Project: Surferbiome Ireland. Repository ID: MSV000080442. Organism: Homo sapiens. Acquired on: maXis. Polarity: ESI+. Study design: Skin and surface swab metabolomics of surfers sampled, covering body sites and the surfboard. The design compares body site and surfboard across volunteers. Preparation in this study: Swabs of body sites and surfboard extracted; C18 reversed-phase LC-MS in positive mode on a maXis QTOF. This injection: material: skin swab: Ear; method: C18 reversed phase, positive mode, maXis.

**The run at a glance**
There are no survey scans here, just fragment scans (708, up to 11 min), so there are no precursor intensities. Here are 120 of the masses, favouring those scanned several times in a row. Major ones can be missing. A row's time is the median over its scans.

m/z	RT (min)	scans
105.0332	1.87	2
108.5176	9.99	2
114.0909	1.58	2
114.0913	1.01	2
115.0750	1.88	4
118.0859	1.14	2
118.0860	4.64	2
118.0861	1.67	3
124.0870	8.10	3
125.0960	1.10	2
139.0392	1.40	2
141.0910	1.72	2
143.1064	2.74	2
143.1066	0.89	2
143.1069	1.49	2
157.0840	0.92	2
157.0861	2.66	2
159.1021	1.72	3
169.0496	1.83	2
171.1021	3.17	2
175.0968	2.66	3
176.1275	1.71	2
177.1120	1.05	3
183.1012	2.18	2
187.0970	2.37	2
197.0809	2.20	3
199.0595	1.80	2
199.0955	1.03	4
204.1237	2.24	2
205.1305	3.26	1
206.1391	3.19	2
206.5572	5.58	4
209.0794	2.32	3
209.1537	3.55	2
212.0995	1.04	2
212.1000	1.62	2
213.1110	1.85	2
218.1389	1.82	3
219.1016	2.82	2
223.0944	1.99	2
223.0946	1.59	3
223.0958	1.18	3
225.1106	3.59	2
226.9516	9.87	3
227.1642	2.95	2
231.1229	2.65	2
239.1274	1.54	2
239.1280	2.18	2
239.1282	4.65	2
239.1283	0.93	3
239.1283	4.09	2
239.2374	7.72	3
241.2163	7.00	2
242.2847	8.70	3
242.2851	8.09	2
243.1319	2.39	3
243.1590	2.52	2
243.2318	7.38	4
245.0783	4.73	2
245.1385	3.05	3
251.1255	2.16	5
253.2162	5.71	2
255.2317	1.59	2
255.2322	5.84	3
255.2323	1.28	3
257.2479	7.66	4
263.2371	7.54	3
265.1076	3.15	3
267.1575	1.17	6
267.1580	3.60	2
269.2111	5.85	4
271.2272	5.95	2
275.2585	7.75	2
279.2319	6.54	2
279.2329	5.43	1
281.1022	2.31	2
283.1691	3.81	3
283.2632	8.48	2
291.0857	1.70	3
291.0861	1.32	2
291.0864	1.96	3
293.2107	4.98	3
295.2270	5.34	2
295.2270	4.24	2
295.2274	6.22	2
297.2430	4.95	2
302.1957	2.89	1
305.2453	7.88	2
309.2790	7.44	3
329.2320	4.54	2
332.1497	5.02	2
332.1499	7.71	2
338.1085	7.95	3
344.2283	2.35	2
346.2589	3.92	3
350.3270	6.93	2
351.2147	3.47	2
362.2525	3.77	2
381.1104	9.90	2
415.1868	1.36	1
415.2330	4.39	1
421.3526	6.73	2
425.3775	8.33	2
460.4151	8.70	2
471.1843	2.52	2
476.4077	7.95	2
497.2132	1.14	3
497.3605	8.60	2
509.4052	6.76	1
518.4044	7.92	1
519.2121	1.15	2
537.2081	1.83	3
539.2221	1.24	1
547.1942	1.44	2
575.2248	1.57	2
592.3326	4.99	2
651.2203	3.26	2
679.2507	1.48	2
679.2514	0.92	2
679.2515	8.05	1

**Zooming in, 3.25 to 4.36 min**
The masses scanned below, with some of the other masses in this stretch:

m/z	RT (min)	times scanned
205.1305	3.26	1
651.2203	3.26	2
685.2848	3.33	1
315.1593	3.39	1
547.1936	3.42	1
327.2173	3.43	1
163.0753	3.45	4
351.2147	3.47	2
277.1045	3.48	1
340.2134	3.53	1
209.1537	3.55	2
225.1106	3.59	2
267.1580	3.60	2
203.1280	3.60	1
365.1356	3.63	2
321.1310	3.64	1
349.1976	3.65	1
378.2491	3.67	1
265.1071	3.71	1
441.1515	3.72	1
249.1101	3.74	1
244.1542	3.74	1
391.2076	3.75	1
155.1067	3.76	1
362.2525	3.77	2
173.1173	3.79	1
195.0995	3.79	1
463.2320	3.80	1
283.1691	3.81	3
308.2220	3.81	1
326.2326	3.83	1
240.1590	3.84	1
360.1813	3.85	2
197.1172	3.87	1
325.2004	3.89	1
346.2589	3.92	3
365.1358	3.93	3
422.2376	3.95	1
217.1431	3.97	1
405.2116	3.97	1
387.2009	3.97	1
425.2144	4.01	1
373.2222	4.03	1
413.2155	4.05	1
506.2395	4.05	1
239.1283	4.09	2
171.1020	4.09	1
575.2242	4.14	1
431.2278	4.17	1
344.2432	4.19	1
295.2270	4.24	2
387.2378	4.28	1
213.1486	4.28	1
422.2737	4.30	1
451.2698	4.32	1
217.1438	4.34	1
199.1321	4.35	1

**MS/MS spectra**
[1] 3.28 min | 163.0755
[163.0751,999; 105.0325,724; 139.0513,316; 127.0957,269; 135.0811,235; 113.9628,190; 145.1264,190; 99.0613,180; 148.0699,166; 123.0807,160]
Likely formula C10H10O2 ([M+H]+, ion C10H11O2+).

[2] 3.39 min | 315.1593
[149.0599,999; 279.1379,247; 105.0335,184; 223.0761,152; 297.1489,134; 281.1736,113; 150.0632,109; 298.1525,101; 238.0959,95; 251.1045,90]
[M+H]+ of C19H22O4; probably Platyphyllonol, O=C(CCc1ccc(O)cc1)CC(O)CCc1ccc(O)cc1 or a near isomer. Class: Diarylheptanoids. A better scan would help confirm this.
Ranked candidates for C19H22O4 [M+H]+: Platyphyllonol, O=C(CCc1ccc(O)cc1)CC(O)CCc1ccc(O)cc1 (0.33); other (0.67)
Fragment ions: m/z 105.0335 C7H5O+; m/z 149.0599 C9H9O2+; m/z 279.1379 C19H19O2+ loss of 2 H2O; m/z 297.1489 C19H21O3+ loss of H2O

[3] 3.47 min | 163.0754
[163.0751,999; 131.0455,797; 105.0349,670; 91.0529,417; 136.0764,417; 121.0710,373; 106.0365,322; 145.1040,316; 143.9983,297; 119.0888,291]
Likely formula C10H10O2 ([M+H]+, ion C10H11O2+).

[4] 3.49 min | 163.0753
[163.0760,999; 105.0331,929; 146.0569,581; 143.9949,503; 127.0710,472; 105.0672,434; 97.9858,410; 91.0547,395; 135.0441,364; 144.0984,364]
Likely formula C10H10O2 ([M+H]+, ion C10H11O2+).

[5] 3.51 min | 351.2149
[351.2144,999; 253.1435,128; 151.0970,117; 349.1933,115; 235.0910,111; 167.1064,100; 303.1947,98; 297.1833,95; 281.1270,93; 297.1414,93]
Ion formula probably C18H32NaO5+. This ion alone may not settle the call.

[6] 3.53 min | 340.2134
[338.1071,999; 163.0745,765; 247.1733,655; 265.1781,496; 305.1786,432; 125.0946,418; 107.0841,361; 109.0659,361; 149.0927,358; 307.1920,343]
No formula scored well. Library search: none.

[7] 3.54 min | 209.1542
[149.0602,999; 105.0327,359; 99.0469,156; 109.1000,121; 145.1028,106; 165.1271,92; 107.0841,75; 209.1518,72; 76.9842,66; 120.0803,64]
Ion formula probably C13H21O2+. Some main peaks are unassigned, so the spectrum may be mixed.

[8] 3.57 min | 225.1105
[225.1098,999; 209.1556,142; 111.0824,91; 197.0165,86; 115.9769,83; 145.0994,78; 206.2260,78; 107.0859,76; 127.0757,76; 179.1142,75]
Ion formula probably C10H18NaO4+. The call may need more than this one scan.

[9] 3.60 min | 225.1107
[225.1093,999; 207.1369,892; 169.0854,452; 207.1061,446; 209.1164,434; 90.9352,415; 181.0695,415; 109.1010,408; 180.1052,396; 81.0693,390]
The ion is C10H18NaO4+. This ion alone may not settle the call. Some main peaks are unassigned, so the spectrum may be mixed.

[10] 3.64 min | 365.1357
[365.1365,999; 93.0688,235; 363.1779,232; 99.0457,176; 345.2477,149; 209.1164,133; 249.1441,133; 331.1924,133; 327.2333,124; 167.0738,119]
Ion formula probably C20H22NaO5+. This ion alone may not settle the call.

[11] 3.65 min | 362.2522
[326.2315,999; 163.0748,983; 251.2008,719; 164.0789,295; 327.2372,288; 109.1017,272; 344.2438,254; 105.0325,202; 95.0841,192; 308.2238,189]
Mass differences fit 2 H2O to 326.2315. Candidate ion formulas, none certain: C18H36NO6+, score 0.68. Top candidate: [M+H]+ of C18H35NO6. Assuming C18H36NO6+: fragment formulas: 344.2438 C18H34NO5+, 326.2315 C18H32NO4+, 308.2238 C18H30NO3+, 251.2008 C16H27O2+, 163.0748 C10H11O2+, 109.1017 C8H13+, 105.0325 C7H5O+. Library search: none.

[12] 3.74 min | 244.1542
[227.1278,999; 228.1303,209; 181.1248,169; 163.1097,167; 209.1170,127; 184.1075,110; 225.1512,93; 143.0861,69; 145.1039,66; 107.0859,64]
The ion is C12H22NO4+.
Fragment ions: m/z 107.0859 C8H11+; m/z 143.0861 C11H11+; m/z 209.1170 C12H17O3+ loss of H2O + NH3; m/z 227.1278 C12H19O4+ loss of NH3

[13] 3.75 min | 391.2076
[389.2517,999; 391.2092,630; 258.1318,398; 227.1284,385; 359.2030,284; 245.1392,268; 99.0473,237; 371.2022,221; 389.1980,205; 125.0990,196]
Mass differences fit HF to 371.2022. No formula scored well. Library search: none.

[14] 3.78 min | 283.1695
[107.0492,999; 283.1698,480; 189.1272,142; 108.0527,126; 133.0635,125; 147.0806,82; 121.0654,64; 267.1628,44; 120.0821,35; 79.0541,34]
Ion formula probably C19H23O2+. A better scan would help confirm this.
Fragment ions: m/z 107.0492 C7H7O+; m/z 121.0654 C8H9O+; m/z 147.0806 C10H11O+; m/z 189.1272 C13H17O+ loss of C6H6O; m/z 283.1698 C19H23O2+ (precursor)

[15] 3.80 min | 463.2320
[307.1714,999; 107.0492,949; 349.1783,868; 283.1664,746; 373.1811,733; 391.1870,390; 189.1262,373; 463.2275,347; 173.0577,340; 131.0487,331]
Ion formula probably C25H35O8+.

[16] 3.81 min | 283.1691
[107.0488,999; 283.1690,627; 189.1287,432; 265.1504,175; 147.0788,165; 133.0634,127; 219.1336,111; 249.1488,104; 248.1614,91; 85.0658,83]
Ion formula probably C19H23O2+.

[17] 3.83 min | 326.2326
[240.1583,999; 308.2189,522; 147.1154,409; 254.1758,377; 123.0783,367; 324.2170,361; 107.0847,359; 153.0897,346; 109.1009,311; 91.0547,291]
The ion is C18H32NO4+. A better scan would help confirm this.

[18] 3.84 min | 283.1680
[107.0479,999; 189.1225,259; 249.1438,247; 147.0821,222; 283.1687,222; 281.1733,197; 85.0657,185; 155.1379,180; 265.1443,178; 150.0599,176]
Ion formula probably C19H23O2+. A better scan would help confirm this. Some main peaks are unassigned, so the spectrum may be mixed.

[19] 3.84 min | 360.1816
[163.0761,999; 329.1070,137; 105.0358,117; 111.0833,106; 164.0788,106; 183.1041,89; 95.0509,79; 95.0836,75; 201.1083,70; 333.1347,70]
Ion formula probably C20H26NO5+.
Fragment ions: m/z 163.0761 C10H11O2+

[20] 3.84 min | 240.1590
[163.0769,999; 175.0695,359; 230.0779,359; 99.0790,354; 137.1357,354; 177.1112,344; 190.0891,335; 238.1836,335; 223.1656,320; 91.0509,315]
Ion formula probably C13H22NO3+. Some main peaks are unassigned, so the spectrum may be mixed.

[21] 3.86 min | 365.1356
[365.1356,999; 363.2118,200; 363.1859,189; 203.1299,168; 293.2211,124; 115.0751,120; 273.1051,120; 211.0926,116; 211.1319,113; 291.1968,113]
Ion formula probably C20H22NaO5+. This ion alone may not settle the call.

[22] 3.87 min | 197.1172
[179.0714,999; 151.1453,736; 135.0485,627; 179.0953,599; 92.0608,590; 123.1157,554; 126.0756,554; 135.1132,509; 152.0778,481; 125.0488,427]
The ion is C11H17O3+. A better scan would help confirm this. Some main peaks are unassigned, so the spectrum may be mixed.

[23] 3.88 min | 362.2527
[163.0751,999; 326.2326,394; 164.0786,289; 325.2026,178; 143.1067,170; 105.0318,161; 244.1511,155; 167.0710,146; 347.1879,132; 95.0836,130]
Ion formula probably C18H36NO6+. A better scan would help confirm this.
Fragment ions: m/z 143.1067 C8H15O2+; m/z 163.0751 C10H11O2+; m/z 167.0710 C9H11O3+; m/z 326.2326 C18H32NO4+ loss of 2 H2O

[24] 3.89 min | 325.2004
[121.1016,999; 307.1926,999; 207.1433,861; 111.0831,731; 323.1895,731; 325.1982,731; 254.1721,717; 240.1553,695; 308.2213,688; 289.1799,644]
Ion formula probably C18H29O5+. A better scan would help confirm this. Some main peaks are unassigned, so the spectrum may be mixed.

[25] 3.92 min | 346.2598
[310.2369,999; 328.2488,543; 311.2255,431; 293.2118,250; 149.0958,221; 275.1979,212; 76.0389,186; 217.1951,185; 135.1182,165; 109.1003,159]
Ion formula probably C18H36NO5+.

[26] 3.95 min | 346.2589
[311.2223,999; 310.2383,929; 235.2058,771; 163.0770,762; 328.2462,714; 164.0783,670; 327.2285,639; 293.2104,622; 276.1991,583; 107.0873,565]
Ion formula probably C18H36NO5+.

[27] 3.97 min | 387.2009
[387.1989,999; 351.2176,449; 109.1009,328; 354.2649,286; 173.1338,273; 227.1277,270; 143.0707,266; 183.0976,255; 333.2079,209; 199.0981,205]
Ion formula probably C19H31O8+. This ion alone may not settle the call.

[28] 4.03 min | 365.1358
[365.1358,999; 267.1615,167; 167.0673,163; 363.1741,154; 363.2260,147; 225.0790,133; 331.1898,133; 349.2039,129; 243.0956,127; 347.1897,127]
The ion is C20H22NaO5+. This ion alone may not settle the call. Some main peaks are unassigned, so the spectrum may be mixed.

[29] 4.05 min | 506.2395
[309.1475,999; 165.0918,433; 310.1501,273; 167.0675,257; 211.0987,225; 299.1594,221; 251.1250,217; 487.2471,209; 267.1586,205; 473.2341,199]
Ion formula probably C26H36NO9+.

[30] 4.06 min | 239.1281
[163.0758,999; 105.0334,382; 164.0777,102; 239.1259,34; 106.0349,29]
Likely formula C13H18O4 ([M+H]+, ion C13H19O4+). Class: Benzene and substituted derivatives.
Fragment ions: m/z 105.0334 C7H5O+; m/z 163.0758 C10H11O2+ loss of C3H8O2; m/z 239.1259 C13H19O4+ (precursor)

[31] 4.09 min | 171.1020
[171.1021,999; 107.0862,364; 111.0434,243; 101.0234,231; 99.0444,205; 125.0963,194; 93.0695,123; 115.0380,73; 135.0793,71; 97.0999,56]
The ion is C9H15O3+.
Fragment ions: m/z 93.0695 C7H9+ loss of C2H6O3; m/z 99.0444 C5H7O2+ loss of C4H8O; m/z 101.0234 C4H5O3+ loss of C5H10; m/z 107.0862 C8H11+ loss of CH2O2 + H2O; m/z 111.0434 C6H7O2+ loss of C3H8O; m/z 115.0380 C5H7O3+ loss of C4H8; m/z 125.0963 C8H13O+ loss of CH2O2; m/z 171.1021 C9H15O3+ (precursor)

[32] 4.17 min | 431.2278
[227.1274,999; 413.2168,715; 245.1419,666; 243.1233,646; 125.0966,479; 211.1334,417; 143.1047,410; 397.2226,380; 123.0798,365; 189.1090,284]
Ion formula probably C21H35O9+. A better scan would help confirm this. Some main peaks are unassigned, so the spectrum may be mixed.

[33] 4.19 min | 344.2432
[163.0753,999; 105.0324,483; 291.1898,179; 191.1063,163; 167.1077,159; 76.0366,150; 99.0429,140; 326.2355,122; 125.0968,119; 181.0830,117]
Ion formula probably C18H34NO5+.

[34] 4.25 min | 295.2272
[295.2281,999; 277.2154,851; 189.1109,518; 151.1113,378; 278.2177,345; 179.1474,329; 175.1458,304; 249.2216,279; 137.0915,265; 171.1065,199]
The ion is C18H31O3+. Some main peaks are unassigned, so the spectrum may be mixed.

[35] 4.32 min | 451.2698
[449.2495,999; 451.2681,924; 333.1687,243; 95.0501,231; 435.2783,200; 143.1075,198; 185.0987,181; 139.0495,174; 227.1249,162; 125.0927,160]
By mass alone: 143.1075 C8H15O2+, 139.0495 C6H7N2O2+, 95.0501 C6H7O+. No formula scored well. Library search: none.

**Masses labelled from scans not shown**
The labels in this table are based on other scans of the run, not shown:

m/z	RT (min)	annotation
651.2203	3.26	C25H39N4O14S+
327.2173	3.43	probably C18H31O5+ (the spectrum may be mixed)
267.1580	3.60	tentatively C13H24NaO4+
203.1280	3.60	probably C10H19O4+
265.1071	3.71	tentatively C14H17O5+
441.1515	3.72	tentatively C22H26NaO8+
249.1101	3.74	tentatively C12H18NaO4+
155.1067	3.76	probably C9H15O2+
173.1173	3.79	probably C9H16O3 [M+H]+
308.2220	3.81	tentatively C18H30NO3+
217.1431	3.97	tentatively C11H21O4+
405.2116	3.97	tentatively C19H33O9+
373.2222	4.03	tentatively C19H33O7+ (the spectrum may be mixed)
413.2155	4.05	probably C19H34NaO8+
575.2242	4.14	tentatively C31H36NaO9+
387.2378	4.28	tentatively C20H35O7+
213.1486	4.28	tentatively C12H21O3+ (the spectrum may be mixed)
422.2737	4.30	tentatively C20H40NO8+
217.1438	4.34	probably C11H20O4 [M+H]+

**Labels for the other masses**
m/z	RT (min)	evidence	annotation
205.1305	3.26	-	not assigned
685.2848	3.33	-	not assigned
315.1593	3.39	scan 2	likely Platyphyllonol or an isomer, C19H22O4 [M+H]+
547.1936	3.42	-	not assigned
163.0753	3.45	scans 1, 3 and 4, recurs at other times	probably C10H10O2 [M+H]+ (perhaps background, or a peak's tail)
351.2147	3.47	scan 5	tentatively C18H32NaO5+
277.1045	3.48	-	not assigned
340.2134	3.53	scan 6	not assigned
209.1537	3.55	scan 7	tentatively C13H21O2+ (the spectrum may be mixed)
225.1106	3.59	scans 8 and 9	tentatively C10H18NaO4+
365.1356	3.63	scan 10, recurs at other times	tentatively C20H22NaO5+ (perhaps background, or a peak's tail)
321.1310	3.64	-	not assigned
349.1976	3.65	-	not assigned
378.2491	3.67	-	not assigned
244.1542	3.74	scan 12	C12H22NO4+
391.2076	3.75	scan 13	not assigned
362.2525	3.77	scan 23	tentatively C18H36NO6+
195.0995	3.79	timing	probably [M+Na]+ of the molecule that gives 173.1173 (C9H16O3)
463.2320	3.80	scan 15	tentatively C25H35O8+
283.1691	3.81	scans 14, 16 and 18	tentatively C19H23O2+
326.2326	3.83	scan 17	probably C18H32NO4+
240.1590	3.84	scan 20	tentatively C13H22NO3+ (the spectrum may be mixed)
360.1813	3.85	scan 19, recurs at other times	tentatively C20H26NO5+ (perhaps background, or a peak's tail)
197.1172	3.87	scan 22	probably C11H17O3+ (the spectrum may be mixed)
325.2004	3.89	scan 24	tentatively C18H29O5+ (the spectrum may be mixed)
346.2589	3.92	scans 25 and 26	tentatively C18H36NO5+
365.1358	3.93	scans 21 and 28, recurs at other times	tentatively C20H22NaO5+ (perhaps background, or a peak's tail)
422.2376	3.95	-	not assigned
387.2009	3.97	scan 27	tentatively C19H31O8+
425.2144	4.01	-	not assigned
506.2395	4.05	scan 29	tentatively C26H36NO9+
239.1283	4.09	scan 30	probably C13H18O4 [M+H]+
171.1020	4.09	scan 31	C9H15O3+
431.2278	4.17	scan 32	tentatively C21H35O9+ (the spectrum may be mixed)
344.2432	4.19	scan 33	tentatively C18H34NO5+
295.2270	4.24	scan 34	probably C18H31O3+ (the spectrum may be mixed)
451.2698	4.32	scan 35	not assigned
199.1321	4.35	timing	probably [M+H-H2O]+ of the molecule that gives 217.1438 (C11H20O4)

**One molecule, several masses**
- At 3.79 min, 2 masses probably come from one molecule, C9H16O3: 173.1173 [M+H]+ and 195.0995 [M+Na]+.
- At 4.34 min, 2 masses probably come from one molecule, C11H20O4: 217.1438 [M+H]+ and 199.1321 [M+H-H2O]+.